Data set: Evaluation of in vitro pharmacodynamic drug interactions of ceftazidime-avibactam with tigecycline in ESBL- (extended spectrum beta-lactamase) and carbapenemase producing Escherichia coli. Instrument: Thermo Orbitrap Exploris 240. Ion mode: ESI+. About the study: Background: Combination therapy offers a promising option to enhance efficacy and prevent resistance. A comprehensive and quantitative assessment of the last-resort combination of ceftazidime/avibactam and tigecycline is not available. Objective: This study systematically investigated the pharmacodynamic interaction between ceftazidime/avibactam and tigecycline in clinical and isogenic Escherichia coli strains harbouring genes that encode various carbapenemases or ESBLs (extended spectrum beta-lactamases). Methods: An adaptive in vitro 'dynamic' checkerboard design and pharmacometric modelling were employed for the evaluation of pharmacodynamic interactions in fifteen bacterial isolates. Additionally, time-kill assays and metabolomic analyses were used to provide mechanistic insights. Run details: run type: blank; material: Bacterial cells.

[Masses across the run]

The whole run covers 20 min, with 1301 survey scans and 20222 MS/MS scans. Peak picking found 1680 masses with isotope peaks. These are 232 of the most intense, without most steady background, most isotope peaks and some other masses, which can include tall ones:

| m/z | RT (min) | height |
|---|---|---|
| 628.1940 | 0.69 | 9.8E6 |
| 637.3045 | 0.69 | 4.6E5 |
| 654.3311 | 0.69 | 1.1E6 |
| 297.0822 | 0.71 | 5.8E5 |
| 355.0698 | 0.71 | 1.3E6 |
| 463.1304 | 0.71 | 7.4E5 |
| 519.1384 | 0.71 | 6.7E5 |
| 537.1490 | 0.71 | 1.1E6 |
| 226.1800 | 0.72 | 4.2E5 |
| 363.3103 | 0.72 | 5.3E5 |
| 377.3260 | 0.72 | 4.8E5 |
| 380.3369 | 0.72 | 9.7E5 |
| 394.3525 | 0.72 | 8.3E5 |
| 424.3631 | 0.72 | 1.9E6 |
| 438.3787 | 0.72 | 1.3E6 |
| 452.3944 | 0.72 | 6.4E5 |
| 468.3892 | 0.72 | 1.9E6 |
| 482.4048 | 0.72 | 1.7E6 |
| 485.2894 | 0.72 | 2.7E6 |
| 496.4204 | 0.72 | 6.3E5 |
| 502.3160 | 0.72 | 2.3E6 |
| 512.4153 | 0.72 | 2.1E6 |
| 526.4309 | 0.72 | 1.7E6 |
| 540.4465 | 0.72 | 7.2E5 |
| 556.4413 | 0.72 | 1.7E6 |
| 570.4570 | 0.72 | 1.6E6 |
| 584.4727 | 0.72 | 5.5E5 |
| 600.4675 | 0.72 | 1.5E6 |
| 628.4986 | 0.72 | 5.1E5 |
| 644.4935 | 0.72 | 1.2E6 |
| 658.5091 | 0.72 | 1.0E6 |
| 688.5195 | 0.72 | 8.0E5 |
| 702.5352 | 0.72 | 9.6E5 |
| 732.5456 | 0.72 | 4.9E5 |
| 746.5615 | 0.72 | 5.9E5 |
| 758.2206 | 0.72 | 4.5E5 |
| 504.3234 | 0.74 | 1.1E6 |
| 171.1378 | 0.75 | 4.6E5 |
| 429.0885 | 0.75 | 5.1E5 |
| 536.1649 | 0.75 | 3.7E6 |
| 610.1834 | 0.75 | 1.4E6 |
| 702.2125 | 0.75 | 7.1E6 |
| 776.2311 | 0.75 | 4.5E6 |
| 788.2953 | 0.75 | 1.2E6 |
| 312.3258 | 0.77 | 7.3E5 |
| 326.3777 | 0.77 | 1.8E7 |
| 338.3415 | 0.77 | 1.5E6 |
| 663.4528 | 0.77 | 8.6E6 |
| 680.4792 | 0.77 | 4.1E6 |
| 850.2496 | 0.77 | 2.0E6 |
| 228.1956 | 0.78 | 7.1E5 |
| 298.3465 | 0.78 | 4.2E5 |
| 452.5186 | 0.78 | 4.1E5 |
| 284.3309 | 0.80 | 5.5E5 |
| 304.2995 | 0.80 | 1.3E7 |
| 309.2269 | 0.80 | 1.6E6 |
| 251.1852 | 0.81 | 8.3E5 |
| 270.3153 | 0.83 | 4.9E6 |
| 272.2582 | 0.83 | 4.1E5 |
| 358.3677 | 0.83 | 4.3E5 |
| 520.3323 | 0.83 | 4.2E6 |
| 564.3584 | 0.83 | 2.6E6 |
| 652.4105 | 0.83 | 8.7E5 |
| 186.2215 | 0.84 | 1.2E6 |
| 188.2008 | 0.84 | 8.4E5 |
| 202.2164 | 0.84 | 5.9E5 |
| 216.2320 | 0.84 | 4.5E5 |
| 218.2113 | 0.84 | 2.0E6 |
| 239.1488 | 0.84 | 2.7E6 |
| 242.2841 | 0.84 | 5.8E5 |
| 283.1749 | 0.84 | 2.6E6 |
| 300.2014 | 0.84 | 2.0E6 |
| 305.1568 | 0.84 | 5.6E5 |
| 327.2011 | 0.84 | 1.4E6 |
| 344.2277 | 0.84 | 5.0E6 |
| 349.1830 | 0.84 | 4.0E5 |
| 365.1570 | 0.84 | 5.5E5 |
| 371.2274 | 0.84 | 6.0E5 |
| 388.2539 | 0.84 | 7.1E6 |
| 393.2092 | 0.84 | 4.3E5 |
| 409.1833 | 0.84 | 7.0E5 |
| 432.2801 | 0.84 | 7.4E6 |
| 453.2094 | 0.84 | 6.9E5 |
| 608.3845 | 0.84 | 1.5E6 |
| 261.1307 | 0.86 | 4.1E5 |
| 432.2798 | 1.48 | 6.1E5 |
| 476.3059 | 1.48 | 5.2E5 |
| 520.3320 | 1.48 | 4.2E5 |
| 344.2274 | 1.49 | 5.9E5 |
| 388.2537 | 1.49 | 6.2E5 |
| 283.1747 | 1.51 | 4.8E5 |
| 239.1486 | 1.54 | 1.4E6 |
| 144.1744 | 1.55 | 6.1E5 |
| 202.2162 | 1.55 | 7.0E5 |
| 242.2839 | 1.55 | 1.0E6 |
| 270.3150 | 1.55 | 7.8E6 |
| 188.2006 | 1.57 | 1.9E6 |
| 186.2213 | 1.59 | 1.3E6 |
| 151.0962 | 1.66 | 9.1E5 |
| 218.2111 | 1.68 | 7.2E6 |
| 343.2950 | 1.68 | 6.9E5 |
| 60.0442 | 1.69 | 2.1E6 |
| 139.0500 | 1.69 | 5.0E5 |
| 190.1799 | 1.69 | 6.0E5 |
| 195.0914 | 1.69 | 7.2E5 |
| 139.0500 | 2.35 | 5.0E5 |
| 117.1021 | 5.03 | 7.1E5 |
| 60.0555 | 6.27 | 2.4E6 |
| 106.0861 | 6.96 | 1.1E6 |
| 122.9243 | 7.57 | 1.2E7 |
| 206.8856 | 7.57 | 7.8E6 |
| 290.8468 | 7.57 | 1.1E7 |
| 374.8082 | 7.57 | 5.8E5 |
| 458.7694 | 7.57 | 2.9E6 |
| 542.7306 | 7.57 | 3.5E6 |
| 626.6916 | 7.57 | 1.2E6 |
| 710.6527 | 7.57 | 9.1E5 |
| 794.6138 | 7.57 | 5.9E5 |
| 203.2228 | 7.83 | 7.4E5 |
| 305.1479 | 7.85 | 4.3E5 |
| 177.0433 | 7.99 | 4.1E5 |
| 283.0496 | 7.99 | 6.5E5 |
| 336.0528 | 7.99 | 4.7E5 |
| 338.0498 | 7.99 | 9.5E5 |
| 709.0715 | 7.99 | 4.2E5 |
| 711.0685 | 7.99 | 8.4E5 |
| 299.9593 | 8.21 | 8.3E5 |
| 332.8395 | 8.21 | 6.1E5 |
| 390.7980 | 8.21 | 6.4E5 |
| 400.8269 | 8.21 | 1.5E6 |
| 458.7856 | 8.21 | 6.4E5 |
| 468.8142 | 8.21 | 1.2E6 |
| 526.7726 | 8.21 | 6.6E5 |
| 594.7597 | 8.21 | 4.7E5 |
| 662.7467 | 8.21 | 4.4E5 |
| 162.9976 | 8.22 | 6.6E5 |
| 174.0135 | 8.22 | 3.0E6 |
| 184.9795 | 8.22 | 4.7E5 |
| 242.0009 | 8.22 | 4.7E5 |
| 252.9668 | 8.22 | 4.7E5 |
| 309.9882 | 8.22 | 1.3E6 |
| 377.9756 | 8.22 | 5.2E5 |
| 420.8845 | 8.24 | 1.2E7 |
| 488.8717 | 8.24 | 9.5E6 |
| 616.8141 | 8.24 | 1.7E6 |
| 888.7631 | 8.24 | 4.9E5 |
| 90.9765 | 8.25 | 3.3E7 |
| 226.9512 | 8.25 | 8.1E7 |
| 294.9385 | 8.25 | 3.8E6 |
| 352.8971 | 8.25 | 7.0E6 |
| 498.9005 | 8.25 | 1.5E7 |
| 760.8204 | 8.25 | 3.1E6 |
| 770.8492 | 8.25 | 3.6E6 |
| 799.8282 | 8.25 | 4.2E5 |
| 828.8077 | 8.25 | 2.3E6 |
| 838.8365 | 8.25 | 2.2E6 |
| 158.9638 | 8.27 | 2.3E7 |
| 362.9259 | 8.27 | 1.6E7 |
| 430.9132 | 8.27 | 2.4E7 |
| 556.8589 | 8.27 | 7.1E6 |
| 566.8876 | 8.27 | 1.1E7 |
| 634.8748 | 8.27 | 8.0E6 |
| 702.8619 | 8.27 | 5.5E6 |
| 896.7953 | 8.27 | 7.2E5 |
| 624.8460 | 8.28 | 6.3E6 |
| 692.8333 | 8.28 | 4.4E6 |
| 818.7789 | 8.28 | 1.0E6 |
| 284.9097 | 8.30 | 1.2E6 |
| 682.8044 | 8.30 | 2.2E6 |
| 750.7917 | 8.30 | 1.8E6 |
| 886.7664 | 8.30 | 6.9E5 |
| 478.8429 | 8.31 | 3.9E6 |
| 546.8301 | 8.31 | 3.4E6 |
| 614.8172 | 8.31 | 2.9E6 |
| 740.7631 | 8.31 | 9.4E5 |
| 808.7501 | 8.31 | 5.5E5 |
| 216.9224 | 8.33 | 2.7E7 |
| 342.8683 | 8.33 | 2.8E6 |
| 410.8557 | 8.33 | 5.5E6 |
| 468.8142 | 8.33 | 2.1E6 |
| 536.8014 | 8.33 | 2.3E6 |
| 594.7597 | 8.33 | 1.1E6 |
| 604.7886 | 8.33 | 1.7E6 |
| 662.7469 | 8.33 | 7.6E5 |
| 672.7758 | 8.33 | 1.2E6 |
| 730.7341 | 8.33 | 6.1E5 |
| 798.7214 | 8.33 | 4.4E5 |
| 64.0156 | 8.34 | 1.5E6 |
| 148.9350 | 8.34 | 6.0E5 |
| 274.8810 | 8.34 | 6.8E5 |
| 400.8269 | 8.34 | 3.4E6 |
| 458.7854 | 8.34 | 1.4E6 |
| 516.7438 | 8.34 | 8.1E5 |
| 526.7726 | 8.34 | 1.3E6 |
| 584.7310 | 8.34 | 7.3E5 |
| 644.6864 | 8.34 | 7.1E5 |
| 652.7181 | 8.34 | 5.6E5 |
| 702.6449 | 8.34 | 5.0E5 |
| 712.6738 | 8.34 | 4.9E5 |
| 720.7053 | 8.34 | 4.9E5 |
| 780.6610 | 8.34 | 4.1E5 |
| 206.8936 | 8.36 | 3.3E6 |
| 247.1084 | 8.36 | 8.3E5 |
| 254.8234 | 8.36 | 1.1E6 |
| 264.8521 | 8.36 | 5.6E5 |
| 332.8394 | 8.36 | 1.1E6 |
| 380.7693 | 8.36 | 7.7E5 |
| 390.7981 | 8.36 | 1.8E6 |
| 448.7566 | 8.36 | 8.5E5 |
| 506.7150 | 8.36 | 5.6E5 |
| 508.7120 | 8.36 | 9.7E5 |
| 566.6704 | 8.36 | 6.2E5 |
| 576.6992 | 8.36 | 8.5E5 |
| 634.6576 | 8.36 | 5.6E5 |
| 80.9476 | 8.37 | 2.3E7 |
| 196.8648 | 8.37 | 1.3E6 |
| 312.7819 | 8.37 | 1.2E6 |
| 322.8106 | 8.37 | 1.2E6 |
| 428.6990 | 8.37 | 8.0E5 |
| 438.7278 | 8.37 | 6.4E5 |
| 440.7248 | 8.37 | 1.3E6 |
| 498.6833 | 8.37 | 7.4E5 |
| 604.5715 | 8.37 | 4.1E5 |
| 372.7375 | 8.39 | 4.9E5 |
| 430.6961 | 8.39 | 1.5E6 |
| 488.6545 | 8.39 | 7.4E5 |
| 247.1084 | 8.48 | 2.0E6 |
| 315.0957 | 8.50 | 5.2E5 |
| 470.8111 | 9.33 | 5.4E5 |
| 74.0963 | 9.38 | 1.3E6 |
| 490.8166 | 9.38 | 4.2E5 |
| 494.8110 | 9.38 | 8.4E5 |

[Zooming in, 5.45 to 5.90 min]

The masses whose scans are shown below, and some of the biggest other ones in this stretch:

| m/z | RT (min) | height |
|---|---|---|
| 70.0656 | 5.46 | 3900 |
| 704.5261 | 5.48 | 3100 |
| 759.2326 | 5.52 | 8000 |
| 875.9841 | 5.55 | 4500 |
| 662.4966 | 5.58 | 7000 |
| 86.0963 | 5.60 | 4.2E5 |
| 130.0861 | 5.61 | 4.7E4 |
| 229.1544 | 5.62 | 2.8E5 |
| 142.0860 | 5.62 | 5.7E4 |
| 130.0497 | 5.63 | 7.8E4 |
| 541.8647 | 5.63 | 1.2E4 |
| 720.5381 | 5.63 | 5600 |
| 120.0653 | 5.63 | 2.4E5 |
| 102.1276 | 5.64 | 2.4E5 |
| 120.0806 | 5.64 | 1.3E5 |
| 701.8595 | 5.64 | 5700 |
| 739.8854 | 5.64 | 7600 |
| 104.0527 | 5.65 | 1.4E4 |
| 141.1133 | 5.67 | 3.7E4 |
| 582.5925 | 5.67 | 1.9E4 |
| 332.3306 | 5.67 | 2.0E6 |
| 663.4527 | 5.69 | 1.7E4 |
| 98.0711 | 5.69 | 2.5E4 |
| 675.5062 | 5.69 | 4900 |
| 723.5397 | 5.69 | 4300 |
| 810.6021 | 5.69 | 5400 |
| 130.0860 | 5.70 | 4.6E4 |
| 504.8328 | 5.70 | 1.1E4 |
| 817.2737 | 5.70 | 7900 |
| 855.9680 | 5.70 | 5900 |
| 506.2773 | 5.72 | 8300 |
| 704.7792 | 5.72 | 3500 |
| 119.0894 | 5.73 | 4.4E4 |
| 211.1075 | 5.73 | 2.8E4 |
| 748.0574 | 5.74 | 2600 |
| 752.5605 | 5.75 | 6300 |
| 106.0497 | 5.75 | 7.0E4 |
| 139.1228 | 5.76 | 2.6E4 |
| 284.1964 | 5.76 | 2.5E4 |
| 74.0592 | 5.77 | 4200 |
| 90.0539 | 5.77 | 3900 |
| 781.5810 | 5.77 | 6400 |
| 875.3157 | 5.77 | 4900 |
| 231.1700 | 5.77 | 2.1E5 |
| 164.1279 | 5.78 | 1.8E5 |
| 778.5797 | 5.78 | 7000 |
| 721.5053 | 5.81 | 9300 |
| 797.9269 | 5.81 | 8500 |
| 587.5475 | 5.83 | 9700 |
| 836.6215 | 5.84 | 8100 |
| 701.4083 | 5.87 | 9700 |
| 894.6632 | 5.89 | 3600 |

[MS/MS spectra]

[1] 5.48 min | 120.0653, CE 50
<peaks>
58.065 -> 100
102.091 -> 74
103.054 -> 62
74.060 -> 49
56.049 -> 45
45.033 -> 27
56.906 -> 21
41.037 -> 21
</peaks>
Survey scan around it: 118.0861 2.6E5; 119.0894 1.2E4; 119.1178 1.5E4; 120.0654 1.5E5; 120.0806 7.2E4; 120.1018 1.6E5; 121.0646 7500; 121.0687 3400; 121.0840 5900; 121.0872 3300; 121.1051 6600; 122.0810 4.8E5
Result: Likely formula C4H9NO3 ([M+H]+, ion C4H10NO3+). Estimated probability 0.99.
Annotated peaks:
  45.033 C2H5O+ (C2H5NO2 lost)
  56.049 C3H6N+ (CH2O2 + H2O lost)
  58.065 C3H8N+ (CH2O3 lost)
  74.060 C3H8NO+ (CH2O2 lost)
Structure candidates for C4H9NO3 [M+H]+, most likely first:
  threonine, CC(O)C(N)C(=O)O (0.28)
  Homoserine, NC(CCO)C(=O)O (0.04)
  not listed (0.68)

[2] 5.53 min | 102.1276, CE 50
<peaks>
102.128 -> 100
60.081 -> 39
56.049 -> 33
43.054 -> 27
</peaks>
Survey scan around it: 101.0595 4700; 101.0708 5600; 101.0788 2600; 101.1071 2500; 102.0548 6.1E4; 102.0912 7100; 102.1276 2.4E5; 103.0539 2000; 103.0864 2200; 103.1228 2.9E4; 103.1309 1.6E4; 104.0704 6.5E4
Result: The ion is C6H16N+. Estimated probability 1.00. Likely class: Organonitrogen compounds.
Annotated peaks:
  43.054 C3H7+ (C3H9N lost)
  60.081 C3H10N+ (C3H6 lost)
  102.128 precursor

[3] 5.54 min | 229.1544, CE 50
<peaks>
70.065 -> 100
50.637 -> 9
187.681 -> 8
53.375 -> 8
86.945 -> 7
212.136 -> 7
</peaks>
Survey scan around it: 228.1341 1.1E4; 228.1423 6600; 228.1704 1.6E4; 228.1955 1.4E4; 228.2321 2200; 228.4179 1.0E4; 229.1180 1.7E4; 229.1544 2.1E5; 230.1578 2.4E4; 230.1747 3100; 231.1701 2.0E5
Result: Ion formula probably C11H21N2O3+. Estimated probability 0.84.
Annotated peaks:
  70.065 C4H8N+

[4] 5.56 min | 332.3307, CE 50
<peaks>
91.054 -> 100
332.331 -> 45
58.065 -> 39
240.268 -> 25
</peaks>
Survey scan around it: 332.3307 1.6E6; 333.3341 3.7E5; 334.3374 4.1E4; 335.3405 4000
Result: The ion is C23H42N+. Estimated probability 1.00.
Annotated peaks:
  58.065 C3H8N+
  91.054 C7H7+
  240.268 C16H34N+ (C7H8 lost)
  332.331 precursor

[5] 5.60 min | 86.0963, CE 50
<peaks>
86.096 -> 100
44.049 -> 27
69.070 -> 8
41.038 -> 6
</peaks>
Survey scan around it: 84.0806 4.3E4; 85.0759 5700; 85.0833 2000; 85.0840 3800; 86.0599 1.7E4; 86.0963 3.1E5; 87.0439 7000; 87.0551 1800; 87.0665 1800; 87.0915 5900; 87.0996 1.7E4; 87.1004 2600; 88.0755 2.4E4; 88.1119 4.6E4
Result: The ion is C5H12N+. May be an in-source fragment. Estimated probability 1.00.
Annotated peaks:
  41.038 C3H5+ (C2H7N lost)
  44.049 C2H6N+ (C3H6 lost)
  69.070 C5H9+ (NH3 lost)
  86.096 precursor

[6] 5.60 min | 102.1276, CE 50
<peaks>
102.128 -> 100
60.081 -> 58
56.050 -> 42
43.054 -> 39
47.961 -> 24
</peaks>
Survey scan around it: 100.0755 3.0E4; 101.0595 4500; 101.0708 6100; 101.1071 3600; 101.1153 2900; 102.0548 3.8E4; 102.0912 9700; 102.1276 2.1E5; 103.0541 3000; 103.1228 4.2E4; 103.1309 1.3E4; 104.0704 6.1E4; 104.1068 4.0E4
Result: The ion is C6H16N+. Estimated probability 1.00.
Annotated peaks:
  43.054 C3H7+ (C3H9N lost)
  60.081 C3H10N+ (C3H6 lost)
  102.128 precursor

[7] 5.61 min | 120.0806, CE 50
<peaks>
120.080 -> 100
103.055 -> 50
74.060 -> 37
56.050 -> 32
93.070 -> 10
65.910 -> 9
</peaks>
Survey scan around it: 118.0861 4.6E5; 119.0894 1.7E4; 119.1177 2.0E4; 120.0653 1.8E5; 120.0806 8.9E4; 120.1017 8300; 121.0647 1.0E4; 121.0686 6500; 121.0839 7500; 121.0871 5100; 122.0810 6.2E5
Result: The ion is C8H10N+. Estimated probability 0.97.
Annotated peaks:
  56.050 C3H6N+ (C5H4 lost)
  93.070 C7H9+ (HCN lost)
  103.055 C8H7+ (NH3 lost)
  120.080 precursor

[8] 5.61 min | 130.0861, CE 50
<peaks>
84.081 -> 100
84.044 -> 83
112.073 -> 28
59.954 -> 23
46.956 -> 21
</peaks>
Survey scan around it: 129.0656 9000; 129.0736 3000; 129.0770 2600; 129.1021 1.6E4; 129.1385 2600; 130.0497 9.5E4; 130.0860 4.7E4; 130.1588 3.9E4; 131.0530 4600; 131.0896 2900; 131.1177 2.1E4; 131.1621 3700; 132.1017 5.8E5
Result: The ion is C6H12NO2+. Estimated probability 1.00.
Annotated peaks:
  84.044 C4H6NO+ (C2H6O lost)
  84.081 C5H10N+ (CH2O2 lost)

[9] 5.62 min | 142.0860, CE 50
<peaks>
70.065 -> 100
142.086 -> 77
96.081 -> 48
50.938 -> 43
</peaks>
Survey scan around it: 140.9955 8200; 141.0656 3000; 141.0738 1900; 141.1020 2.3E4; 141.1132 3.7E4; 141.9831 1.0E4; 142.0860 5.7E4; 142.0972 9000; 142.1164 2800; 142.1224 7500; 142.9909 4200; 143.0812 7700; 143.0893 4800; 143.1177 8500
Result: The ion is C7H12NO2+. Estimated probability 0.99.
Annotated peaks:
  70.065 C4H8N+ (C3H4O2 lost)
  96.081 C6H10N+ (CH2O2 lost)
  142.086 precursor

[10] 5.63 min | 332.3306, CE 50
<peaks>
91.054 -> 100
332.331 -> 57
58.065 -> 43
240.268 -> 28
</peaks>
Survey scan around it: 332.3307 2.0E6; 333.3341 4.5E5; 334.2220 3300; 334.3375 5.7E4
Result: [M]+ of C23H42N: Benzyl-dimethyl-tetradecylammonium, CCCCCCCCCCCCCC[N+](C)(C)Cc1ccccc1, or an isomer much like it. Estimated probability 0.97.
Annotated peaks:
  58.065 C3H8N+
  91.054 C7H7+
  240.268 C16H34N+ (C7H8 lost)
  332.331 precursor

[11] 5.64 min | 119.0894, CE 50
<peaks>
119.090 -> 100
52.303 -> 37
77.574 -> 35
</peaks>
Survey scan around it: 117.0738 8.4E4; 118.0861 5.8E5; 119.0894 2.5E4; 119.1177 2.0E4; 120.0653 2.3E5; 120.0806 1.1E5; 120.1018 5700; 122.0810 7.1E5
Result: Ion formula probably C5H12NO2+. The selected precursor is its M+1 isotope peak. The spectrum may be mixed.

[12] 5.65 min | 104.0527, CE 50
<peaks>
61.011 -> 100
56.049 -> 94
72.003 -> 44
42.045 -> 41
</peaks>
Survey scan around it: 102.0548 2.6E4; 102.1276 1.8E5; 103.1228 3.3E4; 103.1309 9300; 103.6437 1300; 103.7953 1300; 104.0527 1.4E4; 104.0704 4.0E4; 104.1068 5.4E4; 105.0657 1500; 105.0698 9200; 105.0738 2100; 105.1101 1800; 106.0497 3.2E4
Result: The ion is C4H10NS+. May be an in-source fragment. Estimated probability 0.98.
Annotated peaks:
  56.049 C3H6N+ (CH4S lost)
  61.011 C2H5S+ (C2H5N lost)

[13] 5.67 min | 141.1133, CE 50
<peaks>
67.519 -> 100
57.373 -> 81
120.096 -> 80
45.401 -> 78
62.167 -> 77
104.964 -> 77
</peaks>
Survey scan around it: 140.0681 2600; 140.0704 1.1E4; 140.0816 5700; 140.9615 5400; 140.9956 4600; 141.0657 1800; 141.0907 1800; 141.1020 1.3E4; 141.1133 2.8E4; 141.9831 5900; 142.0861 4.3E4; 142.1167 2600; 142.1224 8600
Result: The ion is C6H13N4+. A better scan would help confirm this. Much of the strong signal is not assigned to this ion.

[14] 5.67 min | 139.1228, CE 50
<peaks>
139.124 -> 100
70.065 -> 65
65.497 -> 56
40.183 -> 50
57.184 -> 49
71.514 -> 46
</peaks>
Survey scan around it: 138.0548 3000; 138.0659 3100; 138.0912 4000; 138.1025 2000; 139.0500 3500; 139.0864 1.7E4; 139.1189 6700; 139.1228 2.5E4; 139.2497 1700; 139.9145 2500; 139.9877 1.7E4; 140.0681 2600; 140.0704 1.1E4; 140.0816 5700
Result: The ion is C8H15N2+. This ion alone may not settle the call. Much of the strong signal is not assigned to this ion. The spectrum may be mixed.

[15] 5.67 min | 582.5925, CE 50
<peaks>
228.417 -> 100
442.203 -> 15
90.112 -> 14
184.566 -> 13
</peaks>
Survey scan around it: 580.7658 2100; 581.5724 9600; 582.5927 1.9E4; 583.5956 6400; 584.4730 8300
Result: Ion formula probably C36H76N3O2+. This ion alone may not settle the call. Much of the strong signal is not assigned to this ion.

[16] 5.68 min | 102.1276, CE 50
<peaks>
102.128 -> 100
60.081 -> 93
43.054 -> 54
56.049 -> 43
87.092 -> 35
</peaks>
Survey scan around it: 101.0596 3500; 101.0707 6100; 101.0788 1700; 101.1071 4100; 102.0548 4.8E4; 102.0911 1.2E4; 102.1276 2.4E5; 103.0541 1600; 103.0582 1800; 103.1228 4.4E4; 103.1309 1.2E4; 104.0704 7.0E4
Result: The ion is C6H16N+. Estimated probability 1.00. Likely class: Organonitrogen compounds.
Annotated peaks:
  43.054 C3H7+ (C3H9N lost)
  60.081 C3H10N+ (C3H6 lost)
  102.128 precursor

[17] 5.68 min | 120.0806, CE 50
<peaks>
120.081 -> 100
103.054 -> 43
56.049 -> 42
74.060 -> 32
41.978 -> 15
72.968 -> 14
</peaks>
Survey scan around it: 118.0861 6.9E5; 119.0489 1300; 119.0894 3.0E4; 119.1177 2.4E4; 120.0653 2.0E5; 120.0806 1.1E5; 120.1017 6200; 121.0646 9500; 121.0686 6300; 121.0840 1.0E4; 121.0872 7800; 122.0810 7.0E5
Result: The ion is C8H10N+. Estimated probability 0.95.
Annotated peaks:
  56.049 C3H6N+ (C5H4 lost)
  103.054 C8H7+ (NH3 lost)
  120.081 precursor

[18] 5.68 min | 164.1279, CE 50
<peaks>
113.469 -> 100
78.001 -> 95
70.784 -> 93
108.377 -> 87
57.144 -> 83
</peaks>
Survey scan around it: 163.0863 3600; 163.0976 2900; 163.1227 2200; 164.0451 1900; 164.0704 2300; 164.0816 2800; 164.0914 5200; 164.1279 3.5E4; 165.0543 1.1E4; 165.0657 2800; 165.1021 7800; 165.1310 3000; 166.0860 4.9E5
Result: The ion is C7H18NO3+. A better scan would help confirm this. Much of the strong signal is not assigned to this ion.

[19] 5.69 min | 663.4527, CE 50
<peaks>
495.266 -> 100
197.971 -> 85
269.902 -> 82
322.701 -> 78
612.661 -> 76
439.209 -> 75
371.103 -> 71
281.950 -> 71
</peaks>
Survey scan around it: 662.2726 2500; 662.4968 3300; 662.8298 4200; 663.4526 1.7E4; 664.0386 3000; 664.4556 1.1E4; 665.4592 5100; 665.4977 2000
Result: Ion formula probably C42H64O4P+. A better scan would help confirm this. Much of the strong signal is not assigned to this ion.

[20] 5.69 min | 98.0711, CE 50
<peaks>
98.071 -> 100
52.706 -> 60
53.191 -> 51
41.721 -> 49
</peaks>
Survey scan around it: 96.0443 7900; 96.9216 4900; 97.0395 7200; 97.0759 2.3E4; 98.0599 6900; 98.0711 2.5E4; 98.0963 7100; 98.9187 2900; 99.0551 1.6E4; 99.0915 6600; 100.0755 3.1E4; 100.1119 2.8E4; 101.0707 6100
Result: Ion formula probably C4H8N3+. This ion alone may not settle the call. Much of the strong signal is not assigned to this ion.

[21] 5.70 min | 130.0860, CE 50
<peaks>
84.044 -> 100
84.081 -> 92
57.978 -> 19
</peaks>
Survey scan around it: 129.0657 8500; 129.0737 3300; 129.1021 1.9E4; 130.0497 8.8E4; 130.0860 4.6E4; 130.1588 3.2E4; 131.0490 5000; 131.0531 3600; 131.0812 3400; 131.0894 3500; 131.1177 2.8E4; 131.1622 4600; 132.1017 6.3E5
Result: The ion is C6H12NO2+. Estimated probability 1.00.
Annotated peaks:
  84.044 C4H6NO+ (C2H6O lost)
  84.081 C5H10N+ (CH2O2 lost)

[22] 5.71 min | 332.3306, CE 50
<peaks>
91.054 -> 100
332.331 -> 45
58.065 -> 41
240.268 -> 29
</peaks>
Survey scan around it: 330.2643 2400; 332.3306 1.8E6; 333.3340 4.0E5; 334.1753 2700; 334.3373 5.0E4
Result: The ion is C23H42N+. Estimated probability 1.00. Likely class: Benzene and substituted derivatives.
Annotated peaks:
  58.065 C3H8N+
  91.054 C7H7+
  240.268 C16H34N+ (C7H8 lost)
  332.331 precursor

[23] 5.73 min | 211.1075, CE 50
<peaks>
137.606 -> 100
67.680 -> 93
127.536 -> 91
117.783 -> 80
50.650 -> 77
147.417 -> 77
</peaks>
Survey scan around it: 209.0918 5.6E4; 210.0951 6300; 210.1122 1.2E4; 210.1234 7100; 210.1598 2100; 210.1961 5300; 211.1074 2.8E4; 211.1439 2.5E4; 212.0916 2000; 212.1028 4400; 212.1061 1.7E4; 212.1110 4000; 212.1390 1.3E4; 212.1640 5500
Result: The ion is C10H15N2O3+. A better scan would help confirm this. Much of the strong signal is not assigned to this ion.

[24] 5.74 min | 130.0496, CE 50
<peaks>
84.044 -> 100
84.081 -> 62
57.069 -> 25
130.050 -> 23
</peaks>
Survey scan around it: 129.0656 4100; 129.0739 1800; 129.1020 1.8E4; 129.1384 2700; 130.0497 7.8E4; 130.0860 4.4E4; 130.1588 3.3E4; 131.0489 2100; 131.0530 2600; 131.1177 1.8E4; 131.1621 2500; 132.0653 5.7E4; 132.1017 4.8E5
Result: The ion is C5H8NO3+. Estimated probability 1.00.
Annotated peaks:
  84.044 C4H6NO+ (CH2O2 lost)
  130.050 precursor
Structure candidates for C5H7NO3 [M+H]+, most likely first:
  Pyroglutamic acid, O=C1CCC(C(=O)O)N1 (0.26)
  not listed (0.74)

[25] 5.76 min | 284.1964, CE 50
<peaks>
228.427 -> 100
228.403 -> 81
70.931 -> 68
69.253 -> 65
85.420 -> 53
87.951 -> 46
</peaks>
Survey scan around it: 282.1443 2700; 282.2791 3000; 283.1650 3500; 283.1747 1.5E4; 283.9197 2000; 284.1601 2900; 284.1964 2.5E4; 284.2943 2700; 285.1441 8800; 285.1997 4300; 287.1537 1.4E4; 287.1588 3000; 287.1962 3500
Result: Ion formula probably C14H26N3O3+. This ion alone may not settle the call. Much of the strong signal is not assigned to this ion.

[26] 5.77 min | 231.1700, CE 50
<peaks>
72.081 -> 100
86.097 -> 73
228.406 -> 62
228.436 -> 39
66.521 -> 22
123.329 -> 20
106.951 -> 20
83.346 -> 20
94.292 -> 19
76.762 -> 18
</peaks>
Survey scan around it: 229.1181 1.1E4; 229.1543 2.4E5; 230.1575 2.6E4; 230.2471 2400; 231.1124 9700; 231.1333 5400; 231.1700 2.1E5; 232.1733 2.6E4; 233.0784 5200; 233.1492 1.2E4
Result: The ion is C11H23N2O3+. Much of the strong signal is not assigned to this ion.

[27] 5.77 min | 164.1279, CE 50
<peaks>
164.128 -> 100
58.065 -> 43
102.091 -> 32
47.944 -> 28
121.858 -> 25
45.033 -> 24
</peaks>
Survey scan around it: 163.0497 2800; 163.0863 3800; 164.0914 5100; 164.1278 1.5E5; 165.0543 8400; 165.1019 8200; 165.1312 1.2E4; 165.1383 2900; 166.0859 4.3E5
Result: The ion is C7H18NO3+. Estimated probability 0.97.
Annotated peaks:
  45.033 C2H5O+
  58.065 C3H8N+
  102.091 C5H12NO+ (C2H6O2 lost)
  164.128 precursor

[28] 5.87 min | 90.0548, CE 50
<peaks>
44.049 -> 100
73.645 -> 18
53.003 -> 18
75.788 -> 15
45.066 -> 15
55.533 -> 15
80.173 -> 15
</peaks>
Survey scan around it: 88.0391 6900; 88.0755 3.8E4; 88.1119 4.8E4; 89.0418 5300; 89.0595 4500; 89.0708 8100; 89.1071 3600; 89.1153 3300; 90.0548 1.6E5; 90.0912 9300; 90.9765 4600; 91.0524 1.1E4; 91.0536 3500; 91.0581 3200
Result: Likely formula C3H7NO2 ([M+H]+, ion C3H8NO2+). Estimated probability 0.73.
Annotated peaks:
  44.049 C2H6N+ (CH2O2 lost)
Structure candidates for C3H7NO2 [M+H]+, most likely first:
  Alanine, CC(N)C(=O)O (0.23)
  2-aminoprop-2-ene-1,1-diol, C=C(N)C(O)O (0.03)
  Sarcosine, CNCC(=O)O (0.03)
  not listed (0.71)

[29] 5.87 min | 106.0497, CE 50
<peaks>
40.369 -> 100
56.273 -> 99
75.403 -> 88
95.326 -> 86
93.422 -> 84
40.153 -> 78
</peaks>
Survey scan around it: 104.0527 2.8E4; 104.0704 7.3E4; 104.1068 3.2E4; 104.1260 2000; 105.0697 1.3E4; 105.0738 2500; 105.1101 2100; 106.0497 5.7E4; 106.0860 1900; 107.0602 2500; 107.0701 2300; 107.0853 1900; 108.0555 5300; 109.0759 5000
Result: The ion is C3H8NO3+. A better scan would help confirm this. Much of the strong signal is not assigned to this ion.

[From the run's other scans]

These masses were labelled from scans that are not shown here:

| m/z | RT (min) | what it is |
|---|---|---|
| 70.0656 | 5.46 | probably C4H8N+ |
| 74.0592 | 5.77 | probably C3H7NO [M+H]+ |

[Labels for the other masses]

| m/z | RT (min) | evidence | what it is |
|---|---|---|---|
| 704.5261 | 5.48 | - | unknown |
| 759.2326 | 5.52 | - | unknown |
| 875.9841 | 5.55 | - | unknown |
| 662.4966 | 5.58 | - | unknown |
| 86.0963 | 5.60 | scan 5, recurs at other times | C5H12N+ (perhaps background, or a peak's tail) |
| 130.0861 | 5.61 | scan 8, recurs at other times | C6H12NO2+ (perhaps background, or a peak's tail) |
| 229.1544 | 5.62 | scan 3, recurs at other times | tentatively C11H21N2O3+ (perhaps background, or a peak's tail) |
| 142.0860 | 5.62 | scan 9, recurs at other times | C7H12NO2+ (perhaps background, or a peak's tail) |
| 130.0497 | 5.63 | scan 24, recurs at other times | C5H8NO3+ (perhaps background, or a peak's tail) |
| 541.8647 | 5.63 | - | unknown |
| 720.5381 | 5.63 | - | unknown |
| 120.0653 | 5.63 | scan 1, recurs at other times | probably C4H9NO3 [M+H]+ (perhaps background, or a peak's tail) |
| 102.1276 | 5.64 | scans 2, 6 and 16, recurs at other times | C6H16N+ (perhaps background, or a peak's tail) |
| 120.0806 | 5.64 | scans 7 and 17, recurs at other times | C8H10N+ (perhaps background, or a peak's tail) |
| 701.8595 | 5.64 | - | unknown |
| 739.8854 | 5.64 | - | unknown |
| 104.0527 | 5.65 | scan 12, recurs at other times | C4H10NS+ (perhaps background, or a peak's tail) |
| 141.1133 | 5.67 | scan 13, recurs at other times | probably C6H13N4+ (the spectrum may be mixed) (perhaps background, or a peak's tail) |
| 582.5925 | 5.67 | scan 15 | tentatively C36H76N3O2+ (the spectrum may be mixed) |
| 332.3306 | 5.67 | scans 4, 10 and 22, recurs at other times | Benzyl-dimethyl-tetradecylammonium or an isomer, C23H42N [M]+, usually a lab contaminant (perhaps background, or a peak's tail) |
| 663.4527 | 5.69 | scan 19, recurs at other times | tentatively C42H64O4P+ (the spectrum may be mixed) (perhaps background, or a peak's tail) |
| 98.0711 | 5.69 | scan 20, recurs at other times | tentatively C4H8N3+ (the spectrum may be mixed) (perhaps background, or a peak's tail) |
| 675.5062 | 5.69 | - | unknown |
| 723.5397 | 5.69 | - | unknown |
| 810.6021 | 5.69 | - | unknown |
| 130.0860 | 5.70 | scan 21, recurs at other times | C6H12NO2+ (perhaps background, or a peak's tail) |
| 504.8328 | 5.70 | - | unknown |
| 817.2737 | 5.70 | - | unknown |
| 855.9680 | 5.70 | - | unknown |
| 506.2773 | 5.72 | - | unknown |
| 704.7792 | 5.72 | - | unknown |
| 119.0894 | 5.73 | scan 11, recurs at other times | perhaps an isotope peak of C5H12NO2+ (perhaps background, or a peak's tail) |
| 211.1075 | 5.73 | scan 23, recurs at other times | probably C10H15N2O3+ (the spectrum may be mixed) (perhaps background, or a peak's tail) |
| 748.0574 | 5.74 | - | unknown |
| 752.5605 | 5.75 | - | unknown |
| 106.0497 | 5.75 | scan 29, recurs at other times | probably C3H8NO3+ (the spectrum may be mixed) (perhaps background, or a peak's tail) |
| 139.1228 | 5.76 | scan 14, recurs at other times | probably C8H15N2+ (the spectrum may be mixed) (perhaps background, or a peak's tail) |
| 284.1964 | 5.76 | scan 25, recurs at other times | tentatively C14H26N3O3+ (the spectrum may be mixed) (perhaps background, or a peak's tail) |
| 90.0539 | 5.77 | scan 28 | probably C3H7NO2 [M+H]+ |
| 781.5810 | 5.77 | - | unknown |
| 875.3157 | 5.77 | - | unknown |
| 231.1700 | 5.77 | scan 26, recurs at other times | probably C11H23N2O3+ (the spectrum may be mixed) (perhaps background, or a peak's tail) |
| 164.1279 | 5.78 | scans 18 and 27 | probably C7H18NO3+ (the spectrum may be mixed) |
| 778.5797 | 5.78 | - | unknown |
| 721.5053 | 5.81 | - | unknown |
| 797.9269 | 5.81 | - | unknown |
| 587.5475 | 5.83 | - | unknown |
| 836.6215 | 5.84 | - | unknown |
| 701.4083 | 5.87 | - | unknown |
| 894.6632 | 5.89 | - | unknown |